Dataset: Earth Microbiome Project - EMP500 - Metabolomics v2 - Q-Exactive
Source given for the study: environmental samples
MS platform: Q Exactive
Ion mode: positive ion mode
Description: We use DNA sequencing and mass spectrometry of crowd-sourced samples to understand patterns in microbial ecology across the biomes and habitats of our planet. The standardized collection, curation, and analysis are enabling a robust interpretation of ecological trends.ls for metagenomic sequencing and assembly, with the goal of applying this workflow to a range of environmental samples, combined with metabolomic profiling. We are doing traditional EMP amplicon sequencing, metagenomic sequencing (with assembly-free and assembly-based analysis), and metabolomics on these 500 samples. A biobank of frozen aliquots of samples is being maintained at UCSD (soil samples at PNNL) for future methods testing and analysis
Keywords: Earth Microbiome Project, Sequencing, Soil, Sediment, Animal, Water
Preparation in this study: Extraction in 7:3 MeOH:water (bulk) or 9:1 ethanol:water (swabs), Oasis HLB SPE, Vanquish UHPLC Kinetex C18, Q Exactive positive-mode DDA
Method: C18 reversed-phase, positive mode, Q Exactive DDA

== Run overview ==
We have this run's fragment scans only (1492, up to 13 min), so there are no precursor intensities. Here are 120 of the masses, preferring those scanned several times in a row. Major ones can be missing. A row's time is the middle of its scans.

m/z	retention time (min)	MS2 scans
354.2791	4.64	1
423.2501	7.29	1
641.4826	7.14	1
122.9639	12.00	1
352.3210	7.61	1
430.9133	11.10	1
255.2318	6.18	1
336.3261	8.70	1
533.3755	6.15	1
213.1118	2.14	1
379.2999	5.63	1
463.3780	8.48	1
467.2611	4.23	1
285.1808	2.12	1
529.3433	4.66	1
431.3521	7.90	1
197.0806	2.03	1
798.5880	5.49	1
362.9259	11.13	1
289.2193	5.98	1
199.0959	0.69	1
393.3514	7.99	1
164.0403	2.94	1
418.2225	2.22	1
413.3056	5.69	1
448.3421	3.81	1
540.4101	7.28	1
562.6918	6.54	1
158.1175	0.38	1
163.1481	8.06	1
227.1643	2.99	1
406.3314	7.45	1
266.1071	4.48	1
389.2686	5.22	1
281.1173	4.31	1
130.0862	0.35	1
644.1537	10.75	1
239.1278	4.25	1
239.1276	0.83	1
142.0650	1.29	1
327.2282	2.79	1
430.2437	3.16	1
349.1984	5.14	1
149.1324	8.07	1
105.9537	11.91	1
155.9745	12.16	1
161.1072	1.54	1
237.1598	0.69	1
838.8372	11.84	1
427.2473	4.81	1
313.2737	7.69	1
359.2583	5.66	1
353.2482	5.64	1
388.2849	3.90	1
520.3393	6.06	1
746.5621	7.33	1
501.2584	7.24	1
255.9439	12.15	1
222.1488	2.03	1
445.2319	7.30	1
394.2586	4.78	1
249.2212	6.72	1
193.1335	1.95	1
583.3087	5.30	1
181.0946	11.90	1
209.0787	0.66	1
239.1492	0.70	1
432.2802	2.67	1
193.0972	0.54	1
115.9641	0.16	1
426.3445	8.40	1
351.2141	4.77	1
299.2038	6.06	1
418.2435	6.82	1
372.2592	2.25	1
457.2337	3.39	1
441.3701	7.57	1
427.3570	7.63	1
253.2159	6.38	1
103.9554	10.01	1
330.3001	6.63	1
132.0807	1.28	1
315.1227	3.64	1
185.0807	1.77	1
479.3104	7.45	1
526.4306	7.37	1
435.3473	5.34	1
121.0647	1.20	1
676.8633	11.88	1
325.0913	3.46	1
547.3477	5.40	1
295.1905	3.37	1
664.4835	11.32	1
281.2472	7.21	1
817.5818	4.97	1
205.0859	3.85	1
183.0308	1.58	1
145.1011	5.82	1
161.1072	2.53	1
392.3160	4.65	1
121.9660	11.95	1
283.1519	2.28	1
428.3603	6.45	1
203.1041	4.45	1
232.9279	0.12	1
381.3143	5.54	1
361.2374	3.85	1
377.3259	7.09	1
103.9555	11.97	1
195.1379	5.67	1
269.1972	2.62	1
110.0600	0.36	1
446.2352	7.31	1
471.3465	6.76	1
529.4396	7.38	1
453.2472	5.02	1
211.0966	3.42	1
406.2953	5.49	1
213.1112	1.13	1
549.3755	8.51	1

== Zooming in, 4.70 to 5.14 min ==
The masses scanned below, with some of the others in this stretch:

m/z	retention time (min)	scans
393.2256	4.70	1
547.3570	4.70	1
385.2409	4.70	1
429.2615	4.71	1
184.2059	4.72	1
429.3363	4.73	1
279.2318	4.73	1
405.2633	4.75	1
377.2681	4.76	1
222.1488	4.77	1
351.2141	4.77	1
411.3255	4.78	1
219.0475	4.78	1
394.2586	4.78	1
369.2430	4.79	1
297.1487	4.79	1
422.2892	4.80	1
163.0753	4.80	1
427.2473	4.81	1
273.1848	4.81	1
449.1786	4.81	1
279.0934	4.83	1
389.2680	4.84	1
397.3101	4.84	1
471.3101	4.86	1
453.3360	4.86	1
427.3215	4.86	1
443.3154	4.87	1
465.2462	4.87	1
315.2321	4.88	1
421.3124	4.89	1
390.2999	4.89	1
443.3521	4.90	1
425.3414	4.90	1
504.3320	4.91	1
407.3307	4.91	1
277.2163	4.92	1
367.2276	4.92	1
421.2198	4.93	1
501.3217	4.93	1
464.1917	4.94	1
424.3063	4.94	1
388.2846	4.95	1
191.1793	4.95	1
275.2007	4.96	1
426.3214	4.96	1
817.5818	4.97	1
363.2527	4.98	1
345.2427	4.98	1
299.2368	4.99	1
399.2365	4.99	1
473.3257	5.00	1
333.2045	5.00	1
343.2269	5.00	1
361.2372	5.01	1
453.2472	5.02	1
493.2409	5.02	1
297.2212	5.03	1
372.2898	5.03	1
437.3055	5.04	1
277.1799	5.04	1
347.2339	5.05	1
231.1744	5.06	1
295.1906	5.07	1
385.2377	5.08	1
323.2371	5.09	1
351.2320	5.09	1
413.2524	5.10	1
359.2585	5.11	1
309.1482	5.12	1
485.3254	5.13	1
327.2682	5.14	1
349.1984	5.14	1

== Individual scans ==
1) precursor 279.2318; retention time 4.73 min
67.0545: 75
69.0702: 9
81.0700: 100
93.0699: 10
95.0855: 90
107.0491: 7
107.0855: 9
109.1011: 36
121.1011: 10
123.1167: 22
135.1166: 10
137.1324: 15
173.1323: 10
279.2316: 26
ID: The ion is C18H31O2+. Likely class: Fatty Acyls.
Fragment ions:
- 67.0545: C5H7+
- 69.0702: C5H9+
- 81.0700: C6H9+
- 93.0699: C7H9+
- 95.0855: C7H11+
- 107.0491: C7H7O+
- 107.0855: C8H11+
- 109.1011: C8H13+
- 123.1167: C9H15+
- 135.1166: C10H15+
- 137.1324: C10H17+
- 279.2316: C18H31O2+ (precursor)

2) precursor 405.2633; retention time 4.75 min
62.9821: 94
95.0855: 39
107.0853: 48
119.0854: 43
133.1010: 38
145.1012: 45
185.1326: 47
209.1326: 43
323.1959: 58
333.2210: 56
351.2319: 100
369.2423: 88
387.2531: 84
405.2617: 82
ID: Ion C24H37O5+, likely [M+H]+ of C24H36O5; structure open.
Possible structures for C24H36O5 [M+H]+ (probability):
- 12alpha-hydroxy-3,7-diketocholanic acid, CC(CCC(=O)O)C1CCC2C3C(=O)CC4CC(=O)CCC4(C)C3CC(O)C12C (0.15)
- 3alpha,12alpha-Dihydroxy-6-oxo-5beta-chol-7-en-24-oic Acid, CC(CCC(=O)O)C1CCC2C3=CC(=O)C4CC(O)CCC4(C)C3CC(O)C21C (0.09)
- 6,7-diketolithocholic acid, CC(CCC(=O)O)C1CCC2C3C(=O)C(=O)C4CC(O)CCC4(C)C3CCC12C (0.04)
- 3alpha-Hydroxy-1,7-dioxo-5beta-cholan-24-oic Acid, CC(CCC(=O)O)C1CCC2C3C(=O)CC4CC(O)CC(=O)C4(C)C3CCC12C (0.04)
- 2beta,3beta-Dihydroxy-6-oxo-5alpha-chol-7-en-24-oic acid, CC(CCC(=O)O)C1CCC2C3=CC(=O)C4CC(O)C(O)CC4(C)C3CCC21C (0.03)
- none of these (0.65)
Fragment ions:
- 95.0855: C7H11+
- 107.0853: C8H11+
- 119.0854: C9H11+
- 185.1326: C14H17+
- 209.1326: C16H17+
- 333.2210: C24H29O+
- 351.2319: C24H31O2+
- 369.2423: C24H33O3+
- 387.2531: C24H35O4+
- 405.2617: C24H37O5+ (precursor)

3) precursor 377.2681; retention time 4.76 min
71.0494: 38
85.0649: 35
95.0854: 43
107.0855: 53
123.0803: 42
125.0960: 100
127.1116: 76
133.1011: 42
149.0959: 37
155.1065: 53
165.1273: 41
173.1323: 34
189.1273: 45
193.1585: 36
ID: The ion is C23H37O4+. This ion alone may not settle the call.
Fragment ions:
- 71.0494: C4H7O+
- 85.0649: C5H9O+
- 95.0854: C7H11+
- 107.0855: C8H11+
- 123.0803: C8H11O+
- 125.0960: C8H13O+
- 127.1116: C8H15O+
- 149.0959: C10H13O+
- 155.1065: C9H15O2+
- 165.1273: C11H17O+
- 173.1323: C13H17+
- 189.1273: C13H17O+
- 193.1585: C13H21O+

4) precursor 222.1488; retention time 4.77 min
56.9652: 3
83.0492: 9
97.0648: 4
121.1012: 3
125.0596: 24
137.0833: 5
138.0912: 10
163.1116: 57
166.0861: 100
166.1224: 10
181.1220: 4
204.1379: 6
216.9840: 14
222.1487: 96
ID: The ion is C13H20NO2+.
Fragment ions:
- 83.0492: C5H7O+
- 97.0648: C6H9O+
- 125.0596: C7H9O2+
- 138.0912: C8H12NO+
- 163.1116: C11H15O+
- 166.0861: C9H12NO2+
- 166.1224: C10H16NO+
- 181.1220: C11H17O2+
- 204.1379: C13H18NO+
- 222.1487: C13H20NO2+ (precursor)

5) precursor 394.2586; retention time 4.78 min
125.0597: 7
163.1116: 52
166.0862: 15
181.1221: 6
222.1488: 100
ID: Best ion formula, uncertain: C22H36NO5+.
Fragment ions:
- 125.0597: C7H9O2+
- 163.1116: C11H15O+
- 166.0862: C9H12NO2+
- 181.1221: C11H17O2+
- 222.1488: C13H20NO2+

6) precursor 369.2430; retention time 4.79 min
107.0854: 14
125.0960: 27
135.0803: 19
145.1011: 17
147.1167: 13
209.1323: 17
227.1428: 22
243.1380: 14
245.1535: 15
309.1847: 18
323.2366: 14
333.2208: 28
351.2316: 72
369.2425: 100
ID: Appears at about the same time as scan 2, and together they fit one molecule, C24H36O5, as [M+H]+ there and [M+H-2H2O]+ here. That would make the ion C24H33O3+.
Fragment ions:
- 107.0854: C8H11+
- 125.0960: C8H13O+
- 135.0803: C9H11O+
- 209.1323: C16H17+
- 227.1428: C16H19O+
- 243.1380: C16H19O2+
- 245.1535: C16H21O2+
- 309.1847: C21H25O2+
- 323.2366: C23H31O+
- 333.2208: C24H29O+
- 351.2316: C24H31O2+
- 369.2425: C24H33O3+ (precursor)

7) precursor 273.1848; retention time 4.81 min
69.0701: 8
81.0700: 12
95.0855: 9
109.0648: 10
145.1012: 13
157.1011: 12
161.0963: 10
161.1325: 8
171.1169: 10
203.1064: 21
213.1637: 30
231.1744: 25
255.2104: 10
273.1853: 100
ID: The ion is C18H25O2+.
Fragment ions:
- 69.0701: C5H9+
- 81.0700: C6H9+
- 95.0855: C7H11+
- 109.0648: C7H9O+
- 157.1011: C12H13+
- 161.0963: C11H13O+
- 161.1325: C12H17+
- 171.1169: C13H15+
- 203.1064: C13H15O2+
- 213.1637: C16H21+
- 231.1744: C16H23O+
- 273.1853: C18H25O2+ (precursor)

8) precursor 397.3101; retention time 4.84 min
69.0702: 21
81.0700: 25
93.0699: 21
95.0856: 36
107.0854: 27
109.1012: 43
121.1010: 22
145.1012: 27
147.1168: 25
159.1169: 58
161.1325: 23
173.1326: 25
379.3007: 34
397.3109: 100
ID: The ion is C27H41O2+.
Possible structures (probability):
- Calcitetrol, C=C1C(=CC=C2CCCC3(C)C2CCC3C(C)CCC(O)C(C)(C)O)CC(O)CC1O as [M+H-2H2O]+ (0.07)
- delta7-Dafachronic acid, CC(CCCC(C)C1CCC2C3=CCC4CC(=O)CCC4(C)C3CCC21C)C(=O)O as [M+H-H2O]+ (0.03)
- none of these (0.90)
Fragment ions:
- 69.0702: C5H9+
- 81.0700: C6H9+
- 93.0699: C7H9+
- 95.0856: C7H11+
- 107.0854: C8H11+
- 109.1012: C8H13+
- 159.1169: C12H15+
- 161.1325: C12H17+
- 173.1326: C13H17+
- 379.3007: C27H39O+
- 397.3109: C27H41O2+ (precursor)

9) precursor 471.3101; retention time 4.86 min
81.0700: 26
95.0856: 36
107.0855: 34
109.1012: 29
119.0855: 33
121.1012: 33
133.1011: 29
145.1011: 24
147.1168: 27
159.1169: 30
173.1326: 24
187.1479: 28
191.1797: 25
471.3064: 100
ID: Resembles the [M+H]+ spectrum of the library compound (CC1(C(=O)O)CCC2(C)CCC3(C)C(=C2C1)CC(=O)C1C2(C)CCC(=O)C(C)(C)C2CCC13C, m/z 469.3312); the precursor differs by +O -CH2. So [M+H]+ of C29H42O5. Treat the relationship as a lead only.
Fragment ions:
- 81.0700: C6H9+
- 95.0856: C7H11+
- 107.0855: C8H11+
- 109.1012: C8H13+
- 119.0855: C9H11+
- 159.1169: C12H15+
- 173.1326: C13H17+
- 187.1479: C14H19+
- 471.3064: C29H43O5+ (precursor)

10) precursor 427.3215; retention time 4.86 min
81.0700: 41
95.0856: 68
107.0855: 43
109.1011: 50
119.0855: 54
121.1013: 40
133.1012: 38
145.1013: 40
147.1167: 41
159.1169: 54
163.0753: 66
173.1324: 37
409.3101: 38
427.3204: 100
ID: The ion is C28H43O3+.
Fragment ions:
- 81.0700: C6H9+
- 95.0856: C7H11+
- 107.0855: C8H11+
- 109.1011: C8H13+
- 119.0855: C9H11+
- 159.1169: C12H15+
- 163.0753: C10H11O2+
- 173.1324: C13H17+
- 409.3101: C28H41O2+
- 427.3204: C28H43O3+ (precursor)

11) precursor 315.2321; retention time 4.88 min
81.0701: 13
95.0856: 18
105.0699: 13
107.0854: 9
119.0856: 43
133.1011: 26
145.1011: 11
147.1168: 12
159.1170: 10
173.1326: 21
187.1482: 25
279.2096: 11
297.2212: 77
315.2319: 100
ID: The ion is C21H31O2+. Likely class: Steroids and steroid derivatives.
Fragment ions:
- 81.0701: C6H9+
- 95.0856: C7H11+
- 105.0699: C8H9+
- 107.0854: C8H11+
- 119.0856: C9H11+
- 159.1170: C12H15+
- 173.1326: C13H17+
- 187.1482: C14H19+
- 297.2212: C21H29O+
- 315.2319: C21H31O2+ (precursor)

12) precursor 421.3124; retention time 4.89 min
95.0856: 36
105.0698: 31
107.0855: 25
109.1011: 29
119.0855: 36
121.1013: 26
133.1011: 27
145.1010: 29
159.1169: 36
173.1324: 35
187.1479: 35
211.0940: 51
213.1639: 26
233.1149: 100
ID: Small ions: 173.1324 C13H17+, 159.1169 C12H15+, 119.0855 C9H11+, 109.1011 C8H13+, 107.0855 C8H11+, 105.0698 C8H9+, 95.0856 C7H11+.

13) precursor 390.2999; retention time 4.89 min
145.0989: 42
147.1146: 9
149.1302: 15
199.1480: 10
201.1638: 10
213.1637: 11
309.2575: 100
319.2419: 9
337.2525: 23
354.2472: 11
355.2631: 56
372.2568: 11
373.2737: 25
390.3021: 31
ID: The ion is C24H40NO3+.
Possible structures (probability):
- CC(CCC(=O)O)C1CCC2C3=CCC4CCCCC4(C)C3CC(=O)C21C as [M+NH4]+ (in silico) (0.07)
- CC(CCC(=O)O)C1CCC2C3CCC4CC(N)CCC4(C)C3CC(=O)C12C as [M+H]+ (in silico) (0.03)
- none of these (0.90)
Fragment ions:
- 199.1480: C15H19+
- 201.1638: C15H21+
- 213.1637: C16H21+
- 309.2575: C23H33+
- 319.2419: C24H31+
- 337.2525: C24H33O+
- 355.2631: C24H35O2+
- 373.2737: C24H37O3+
- 390.3021: C24H40NO3+ (precursor)

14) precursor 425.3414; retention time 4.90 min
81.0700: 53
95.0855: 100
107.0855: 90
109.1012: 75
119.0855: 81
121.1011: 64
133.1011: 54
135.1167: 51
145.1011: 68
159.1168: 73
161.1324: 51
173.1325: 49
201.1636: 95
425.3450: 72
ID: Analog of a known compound (CC(=CCCC(C)C1CCC2(C)C3=CCC4C(C)(C)C(=O)CCC4(C)C3CCC12C)C(=O)O); mass difference -30.0106, -CH2O. Ion C29H45O2+, neutral C29H44O2. The link is tentative.
Fragment ions:
- 81.0700: C6H9+
- 95.0855: C7H11+
- 107.0855: C8H11+
- 109.1012: C8H13+
- 119.0855: C9H11+
- 135.1167: C10H15+
- 159.1168: C12H15+
- 161.1324: C12H17+
- 173.1325: C13H17+
- 201.1636: C15H21+
- 425.3450: C29H45O2+ (precursor)

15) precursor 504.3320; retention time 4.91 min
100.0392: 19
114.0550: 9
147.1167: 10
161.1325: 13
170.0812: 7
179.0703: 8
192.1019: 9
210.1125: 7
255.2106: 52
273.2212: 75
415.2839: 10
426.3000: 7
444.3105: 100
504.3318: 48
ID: The ion is C29H46NO6+. Likely class: Steroids and steroid derivatives.
Fragment ions:
- 100.0392: C4H6NO2+
- 114.0550: C5H8NO2+
- 161.1325: C12H17+
- 170.0812: C8H12NO3+
- 179.0703: C10H11O3+
- 192.1019: C11H14NO2+
- 210.1125: C11H16NO3+
- 255.2106: C19H27+
- 273.2212: C19H29O+
- 415.2839: C26H39O4+
- 426.3000: C27H40NO3+
- 444.3105: C27H42NO4+
- 504.3318: C29H46NO6+ (precursor)

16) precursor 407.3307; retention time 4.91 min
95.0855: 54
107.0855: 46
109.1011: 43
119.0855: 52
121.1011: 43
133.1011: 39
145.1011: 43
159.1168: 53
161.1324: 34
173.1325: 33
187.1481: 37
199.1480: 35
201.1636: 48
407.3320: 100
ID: The ion is C29H43O+.
Fragment ions:
- 95.0855: C7H11+
- 107.0855: C8H11+
- 109.1011: C8H13+
- 119.0855: C9H11+
- 159.1168: C12H15+
- 161.1324: C12H17+
- 173.1325: C13H17+
- 187.1481: C14H19+
- 199.1480: C15H19+
- 201.1636: C15H21+
- 407.3320: C29H43O+ (precursor)

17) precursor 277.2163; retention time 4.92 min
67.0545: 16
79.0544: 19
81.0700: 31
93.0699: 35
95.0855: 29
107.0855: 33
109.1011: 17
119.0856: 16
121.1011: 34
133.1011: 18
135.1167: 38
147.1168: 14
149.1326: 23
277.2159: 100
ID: The ion is C18H29O2+.
Fragment ions:
- 67.0545: C5H7+
- 79.0544: C6H7+
- 81.0700: C6H9+
- 93.0699: C7H9+
- 95.0855: C7H11+
- 107.0855: C8H11+
- 109.1011: C8H13+
- 119.0856: C9H11+
- 135.1167: C10H15+
- 149.1326: C11H17+
- 277.2159: C18H29O2+ (precursor)

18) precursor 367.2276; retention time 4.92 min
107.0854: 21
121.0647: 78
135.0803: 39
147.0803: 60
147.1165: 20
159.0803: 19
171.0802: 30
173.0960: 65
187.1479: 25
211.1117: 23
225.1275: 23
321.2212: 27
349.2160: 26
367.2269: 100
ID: The ion is C24H31O3+.
Fragment ions:
- 107.0854: C8H11+
- 121.0647: C8H9O+
- 135.0803: C9H11O+
- 147.0803: C10H11O+
- 159.0803: C11H11O+
- 171.0802: C12H11O+
- 173.0960: C12H13O+
- 187.1479: C14H19+
- 211.1117: C15H15O+
- 225.1275: C16H17O+
- 321.2212: C23H29O+
- 349.2160: C24H29O2+
- 367.2269: C24H31O3+ (precursor)

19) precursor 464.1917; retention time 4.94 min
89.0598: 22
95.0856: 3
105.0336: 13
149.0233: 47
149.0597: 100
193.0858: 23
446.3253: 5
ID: Ion C23H30NO9+, likely [M+NH4]+ of C23H26O9; structure open.
Possible structures for C23H26O9 [M+NH4]+ (probability):
- O=C(OCCOCCOC(=O)c1ccccc1C(=O)OCCOCCO)c1ccccc1 (in silico) (0.23)
- none of these (0.77)
Fragment ions:
- 89.0598: C4H9O2+
- 105.0336: C7H5O+
- 149.0233: C8H5O3+
- 149.0597: C9H9O2+
- 193.0858: C11H13O3+

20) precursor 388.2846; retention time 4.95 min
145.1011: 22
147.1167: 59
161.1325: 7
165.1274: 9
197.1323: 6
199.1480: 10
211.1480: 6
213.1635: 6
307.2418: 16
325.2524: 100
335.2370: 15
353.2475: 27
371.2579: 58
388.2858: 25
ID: The ion is C24H38NO3+.
Fragment ions:
- 161.1325: C12H17+
- 165.1274: C11H17O+
- 197.1323: C15H17+
- 199.1480: C15H19+
- 211.1480: C16H19+
- 213.1635: C16H21+
- 307.2418: C23H31+
- 325.2524: C23H33O+
- 335.2370: C24H31O+
- 353.2475: C24H33O2+
- 371.2579: C24H35O3+
- 388.2858: C24H38NO3+ (precursor)

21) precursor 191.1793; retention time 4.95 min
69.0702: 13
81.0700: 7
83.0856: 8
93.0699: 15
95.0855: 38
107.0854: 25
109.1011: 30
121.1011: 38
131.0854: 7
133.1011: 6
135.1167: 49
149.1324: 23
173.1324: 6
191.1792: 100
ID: The ion is C14H23+.
Fragment ions:
- 69.0702: C5H9+
- 81.0700: C6H9+
- 83.0856: C6H11+
- 93.0699: C7H9+
- 95.0855: C7H11+
- 107.0854: C8H11+
- 109.1011: C8H13+
- 135.1167: C10H15+
- 149.1324: C11H17+
- 191.1792: C14H23+ (precursor)

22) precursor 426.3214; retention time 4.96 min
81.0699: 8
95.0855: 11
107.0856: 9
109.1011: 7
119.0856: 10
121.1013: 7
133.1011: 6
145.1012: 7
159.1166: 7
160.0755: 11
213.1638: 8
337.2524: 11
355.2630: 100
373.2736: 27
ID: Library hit: cholic acid; C24H40O5; [M+NH4]+; CC(CCC(=O)O)C1CCC2C3C(O)CC4CC(O)CCC4(C)C3CC(O)C12C.
Fragment ions:
- 81.0699: C6H9+
- 95.0855: C7H11+
- 107.0856: C8H11+
- 109.1011: C8H13+
- 119.0856: C9H11+
- 159.1166: C12H15+
- 213.1638: C16H21+
- 337.2524: C24H33O+
- 355.2630: C24H35O2+
- 373.2736: C24H37O3+

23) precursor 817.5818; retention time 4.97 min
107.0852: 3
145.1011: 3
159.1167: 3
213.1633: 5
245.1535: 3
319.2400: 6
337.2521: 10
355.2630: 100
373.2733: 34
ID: Appears at about the same time as scan 22, and together they fit one molecule, C24H40O5, as [M+NH4]+ there and [2M+H]+ here. So this ion is probably C48H81O10+.
Fragment ions:
- 213.1633: C16H21+
- 337.2521: C24H33O+
- 355.2630: C24H35O2+
- 373.2733: C24H37O3+

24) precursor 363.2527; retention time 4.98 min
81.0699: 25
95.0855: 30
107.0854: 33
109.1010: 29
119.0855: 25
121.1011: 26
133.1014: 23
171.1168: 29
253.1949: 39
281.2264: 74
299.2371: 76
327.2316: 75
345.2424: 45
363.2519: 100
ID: The ion is C22H35O4+. Likely class: Steroids and steroid derivatives.
Possible structures for C22H34O4 [M+H]+ (probability):
- CC(=O)C1CCC2C3CCC4(C(=O)O)CC(O)CCC4(C)C3CCC12C (0.06)
- CC(=O)C1(O)CCC2C3CCC4CC(OC=O)CCC4(C)C3CCC21C (in silico) (0.06)
- CC(C(=O)O)C1CCC2C3CCC4CC(O)CCC4(C)C3C(=O)CC12C (0.06)
- none of these (0.82)
Fragment ions:
- 81.0699: C6H9+
- 95.0855: C7H11+
- 107.0854: C8H11+
- 109.1010: C8H13+
- 119.0855: C9H11+
- 171.1168: C13H15+
- 253.1949: C19H25+
- 281.2264: C21H29+
- 299.2371: C21H31O+
- 327.2316: C22H31O2+
- 345.2424: C22H33O3+
- 363.2519: C22H35O4+ (precursor)

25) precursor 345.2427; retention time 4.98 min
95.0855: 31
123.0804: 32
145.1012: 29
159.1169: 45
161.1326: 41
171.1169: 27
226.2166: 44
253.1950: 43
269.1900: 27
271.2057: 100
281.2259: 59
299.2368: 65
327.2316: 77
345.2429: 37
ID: The ion is C22H33O3+.
Fragment ions:
- 95.0855: C7H11+
- 123.0804: C8H11O+
- 159.1169: C12H15+
- 161.1326: C12H17+
- 171.1169: C13H15+
- 253.1950: C19H25+
- 269.1900: C19H25O+
- 271.2057: C19H27O+
- 281.2259: C21H29+
- 299.2368: C21H31O+
- 327.2316: C22H31O2+
- 345.2429: C22H33O3+ (precursor)

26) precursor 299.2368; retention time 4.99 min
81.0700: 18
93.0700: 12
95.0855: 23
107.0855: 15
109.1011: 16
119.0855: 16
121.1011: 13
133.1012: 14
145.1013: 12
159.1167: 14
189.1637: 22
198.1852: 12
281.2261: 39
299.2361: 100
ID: The ion is C21H31O+.
Fragment ions:
- 81.0700: C6H9+
- 93.0700: C7H9+
- 95.0855: C7H11+
- 107.0855: C8H11+
- 109.1011: C8H13+
- 119.0855: C9H11+
- 159.1167: C12H15+
- 189.1637: C14H21+
- 281.2261: C21H29+
- 299.2361: C21H31O+ (precursor)

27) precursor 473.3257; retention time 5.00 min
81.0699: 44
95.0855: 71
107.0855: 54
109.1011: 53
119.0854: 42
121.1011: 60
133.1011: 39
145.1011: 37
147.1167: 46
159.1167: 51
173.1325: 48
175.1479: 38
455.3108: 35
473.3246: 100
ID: The ion is C29H45O5+.
Fragment ions:
- 81.0699: C6H9+
- 95.0855: C7H11+
- 107.0855: C8H11+
- 109.1011: C8H13+
- 119.0854: C9H11+
- 159.1167: C12H15+
- 173.1325: C13H17+
- 175.1479: C13H19+
- 473.3246: C29H45O5+ (precursor)

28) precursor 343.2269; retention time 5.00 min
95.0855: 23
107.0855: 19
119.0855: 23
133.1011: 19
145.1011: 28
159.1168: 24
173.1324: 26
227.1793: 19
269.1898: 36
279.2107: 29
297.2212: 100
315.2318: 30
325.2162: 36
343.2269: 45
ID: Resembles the [M+H-H2O]+ spectrum of a known compound (CC1(C(=O)O)CCCC2(C)C1CCC13CC(CCC21)C1(CO)OC31, m/z 317.2111); the precursor differs by +C2H2. That gives C22H31O3+. Treat the relationship as a lead only.
Fragment ions:
- 95.0855: C7H11+
- 107.0855: C8H11+
- 119.0855: C9H11+
- 159.1168: C12H15+
- 173.1324: C13H17+
- 279.2107: C21H27+
- 297.2212: C21H29O+
- 325.2162: C22H29O2+
- 343.2269: C22H31O3+ (precursor)

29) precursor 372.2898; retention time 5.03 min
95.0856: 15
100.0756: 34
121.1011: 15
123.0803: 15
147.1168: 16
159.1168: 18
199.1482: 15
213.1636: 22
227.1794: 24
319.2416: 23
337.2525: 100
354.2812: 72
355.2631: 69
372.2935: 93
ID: Mass differences fit NH3 to 355.2631, H2O + NH3 to 337.2525. Small ions: 159.1168 C12H15+, 123.0803 C8H11O+, 100.0756 C5H10NO+, 95.0856 C7H11+.

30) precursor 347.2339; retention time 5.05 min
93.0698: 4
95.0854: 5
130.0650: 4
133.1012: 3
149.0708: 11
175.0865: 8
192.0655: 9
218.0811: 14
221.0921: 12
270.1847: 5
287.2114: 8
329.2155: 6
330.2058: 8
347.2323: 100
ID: Ion C20H31N2O3+, likely [M+H]+ of C20H30N2O3; structure open.
Fragment ions:
- 93.0698: C7H9+
- 95.0854: C7H11+
- 130.0650: C9H8N+
- 149.0708: C8H9N2O+
- 175.0865: C10H11N2O+
- 192.0655: C10H10NO3+
- 218.0811: C12H12NO3+
- 221.0921: C11H13N2O3+
- 270.1847: C18H24NO+
- 287.2114: C18H27N2O+
- 330.2058: C20H28NO3+
- 347.2323: C20H31N2O3+ (precursor)

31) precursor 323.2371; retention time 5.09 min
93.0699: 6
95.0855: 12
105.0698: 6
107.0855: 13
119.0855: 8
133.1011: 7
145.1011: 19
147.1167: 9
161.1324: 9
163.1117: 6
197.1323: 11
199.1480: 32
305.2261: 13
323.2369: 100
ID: Best ion formula, uncertain: C23H31O+.
Fragment ions:
- 93.0699: C7H9+
- 95.0855: C7H11+
- 105.0698: C8H9+
- 107.0855: C8H11+
- 119.0855: C9H11+
- 161.1324: C12H17+
- 163.1117: C11H15O+
- 197.1323: C15H17+
- 199.1480: C15H19+
- 305.2261: C23H29+
- 323.2369: C23H31O+ (precursor)

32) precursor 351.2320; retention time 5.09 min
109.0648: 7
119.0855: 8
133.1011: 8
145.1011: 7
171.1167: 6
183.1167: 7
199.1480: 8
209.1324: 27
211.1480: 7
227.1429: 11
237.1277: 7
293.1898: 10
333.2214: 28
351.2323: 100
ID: The ion is C24H31O2+.
Fragment ions:
- 109.0648: C7H9O+
- 119.0855: C9H11+
- 171.1167: C13H15+
- 183.1167: C14H15+
- 199.1480: C15H19+
- 209.1324: C16H17+
- 211.1480: C16H19+
- 227.1429: C16H19O+
- 237.1277: C17H17O+
- 293.1898: C21H25O+
- 333.2214: C24H29O+
- 351.2323: C24H31O2+ (precursor)

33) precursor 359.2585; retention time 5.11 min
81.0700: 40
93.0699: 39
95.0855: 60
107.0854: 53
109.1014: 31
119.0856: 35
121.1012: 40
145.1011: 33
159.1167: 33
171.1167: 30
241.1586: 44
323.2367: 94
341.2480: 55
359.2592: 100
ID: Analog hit: Alfaxalone | CC(=O)C1CCC2C3CCC4CC(O)CCC4(C)C3C(=O)CC12C | [M+H]+ | delta +26.0157 | +C2H2. Likely C23H34O3, observed as [M+H]+. The scaffold is a hypothesis.
Fragment ions:
- 81.0700: C6H9+
- 93.0699: C7H9+
- 95.0855: C7H11+
- 107.0854: C8H11+
- 109.1014: C8H13+
- 119.0856: C9H11+
- 159.1167: C12H15+
- 171.1167: C13H15+
- 241.1586: C17H21O+
- 323.2367: C23H31O+
- 341.2480: C23H33O2+
- 359.2592: C23H35O3+ (precursor)

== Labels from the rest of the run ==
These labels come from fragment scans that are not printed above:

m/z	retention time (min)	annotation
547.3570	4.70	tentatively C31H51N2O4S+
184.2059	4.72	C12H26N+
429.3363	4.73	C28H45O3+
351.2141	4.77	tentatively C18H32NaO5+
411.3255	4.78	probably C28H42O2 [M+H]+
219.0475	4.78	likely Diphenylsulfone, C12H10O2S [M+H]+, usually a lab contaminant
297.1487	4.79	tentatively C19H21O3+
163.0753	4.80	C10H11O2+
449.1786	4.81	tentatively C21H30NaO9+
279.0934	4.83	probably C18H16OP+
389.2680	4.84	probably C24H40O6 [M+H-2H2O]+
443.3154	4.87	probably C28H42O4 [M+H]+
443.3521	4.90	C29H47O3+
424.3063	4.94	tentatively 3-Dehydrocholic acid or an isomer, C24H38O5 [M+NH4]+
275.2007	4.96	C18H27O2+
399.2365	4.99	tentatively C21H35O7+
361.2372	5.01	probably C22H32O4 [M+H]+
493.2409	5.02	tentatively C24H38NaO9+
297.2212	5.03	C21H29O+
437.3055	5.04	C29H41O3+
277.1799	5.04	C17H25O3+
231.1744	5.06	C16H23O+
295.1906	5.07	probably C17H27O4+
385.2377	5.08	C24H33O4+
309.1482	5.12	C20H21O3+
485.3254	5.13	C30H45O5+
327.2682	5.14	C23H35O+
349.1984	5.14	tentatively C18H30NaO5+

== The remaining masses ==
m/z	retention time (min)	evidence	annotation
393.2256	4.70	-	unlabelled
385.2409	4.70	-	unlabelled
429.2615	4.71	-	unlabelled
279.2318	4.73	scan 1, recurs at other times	C18H31O2+ (perhaps background, or a peak's tail)
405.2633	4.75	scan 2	probably C24H36O5 [M+H]+
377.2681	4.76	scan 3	probably C23H37O4+
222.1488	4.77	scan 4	C13H20NO2+
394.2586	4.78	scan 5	tentatively C22H36NO5+
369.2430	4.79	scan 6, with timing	probably [M+H-2H2O]+ of the molecule that gives 405.2633 (C24H36O5)
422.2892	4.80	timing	probably [M+NH4]+ of the molecule that gives 405.2633 (C24H36O5)
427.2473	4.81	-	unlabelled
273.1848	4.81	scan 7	C18H25O2+
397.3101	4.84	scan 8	C27H41O2+
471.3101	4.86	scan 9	probably C29H42O5 [M+H]+
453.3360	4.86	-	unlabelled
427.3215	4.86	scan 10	C28H43O3+
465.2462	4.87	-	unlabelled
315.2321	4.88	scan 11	C21H31O2+
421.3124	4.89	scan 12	unlabelled
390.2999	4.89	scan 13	C24H40NO3+
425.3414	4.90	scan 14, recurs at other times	C29H45O2+ (perhaps background, or a peak's tail)
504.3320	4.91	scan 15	C29H46NO6+
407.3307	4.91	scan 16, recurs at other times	C29H43O+ (perhaps background, or a peak's tail)
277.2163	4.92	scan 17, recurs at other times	C18H29O2+ (perhaps background, or a peak's tail)
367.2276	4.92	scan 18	C24H31O3+
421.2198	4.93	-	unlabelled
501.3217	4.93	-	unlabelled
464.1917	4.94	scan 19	probably C23H26O9 [M+NH4]+
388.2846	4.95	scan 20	C24H38NO3+
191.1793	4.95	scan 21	C14H23+
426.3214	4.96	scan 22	putatively cholic acid, C24H40O5 [M+NH4]+
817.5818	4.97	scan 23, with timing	probably [2M+H]+ of the molecule that gives 426.3214 (putatively cholic acid)
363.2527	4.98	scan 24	C22H35O4+
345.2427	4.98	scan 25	C22H33O3+
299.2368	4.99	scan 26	C21H31O+
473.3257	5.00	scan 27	C29H45O5+
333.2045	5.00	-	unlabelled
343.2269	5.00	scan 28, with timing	probably [M+H-H2O]+ of the molecule that gives 361.2372 (C22H32O4)
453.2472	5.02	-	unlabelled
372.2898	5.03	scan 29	unlabelled
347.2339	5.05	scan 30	probably C20H30N2O3 [M+H]+
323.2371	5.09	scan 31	tentatively C23H31O+
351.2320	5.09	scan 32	C24H31O2+
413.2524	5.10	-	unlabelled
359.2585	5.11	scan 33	probably C23H34O3 [M+H]+

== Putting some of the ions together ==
- At 4.75 min, 3 masses probably come from one molecule, C24H36O5: 405.2633 [M+H]+, 422.2892 [M+NH4]+ and 369.2430 [M+H-2H2O]+.
- At 4.96 min, 2 masses probably come from one molecule, putatively cholic acid (C24H40O5): 426.3214 [M+NH4]+ and 817.5818 [2M+H]+.
- At 5.01 min, 2 masses probably come from one molecule, C22H32O4: 361.2372 [M+H]+ and 343.2269 [M+H-H2O]+.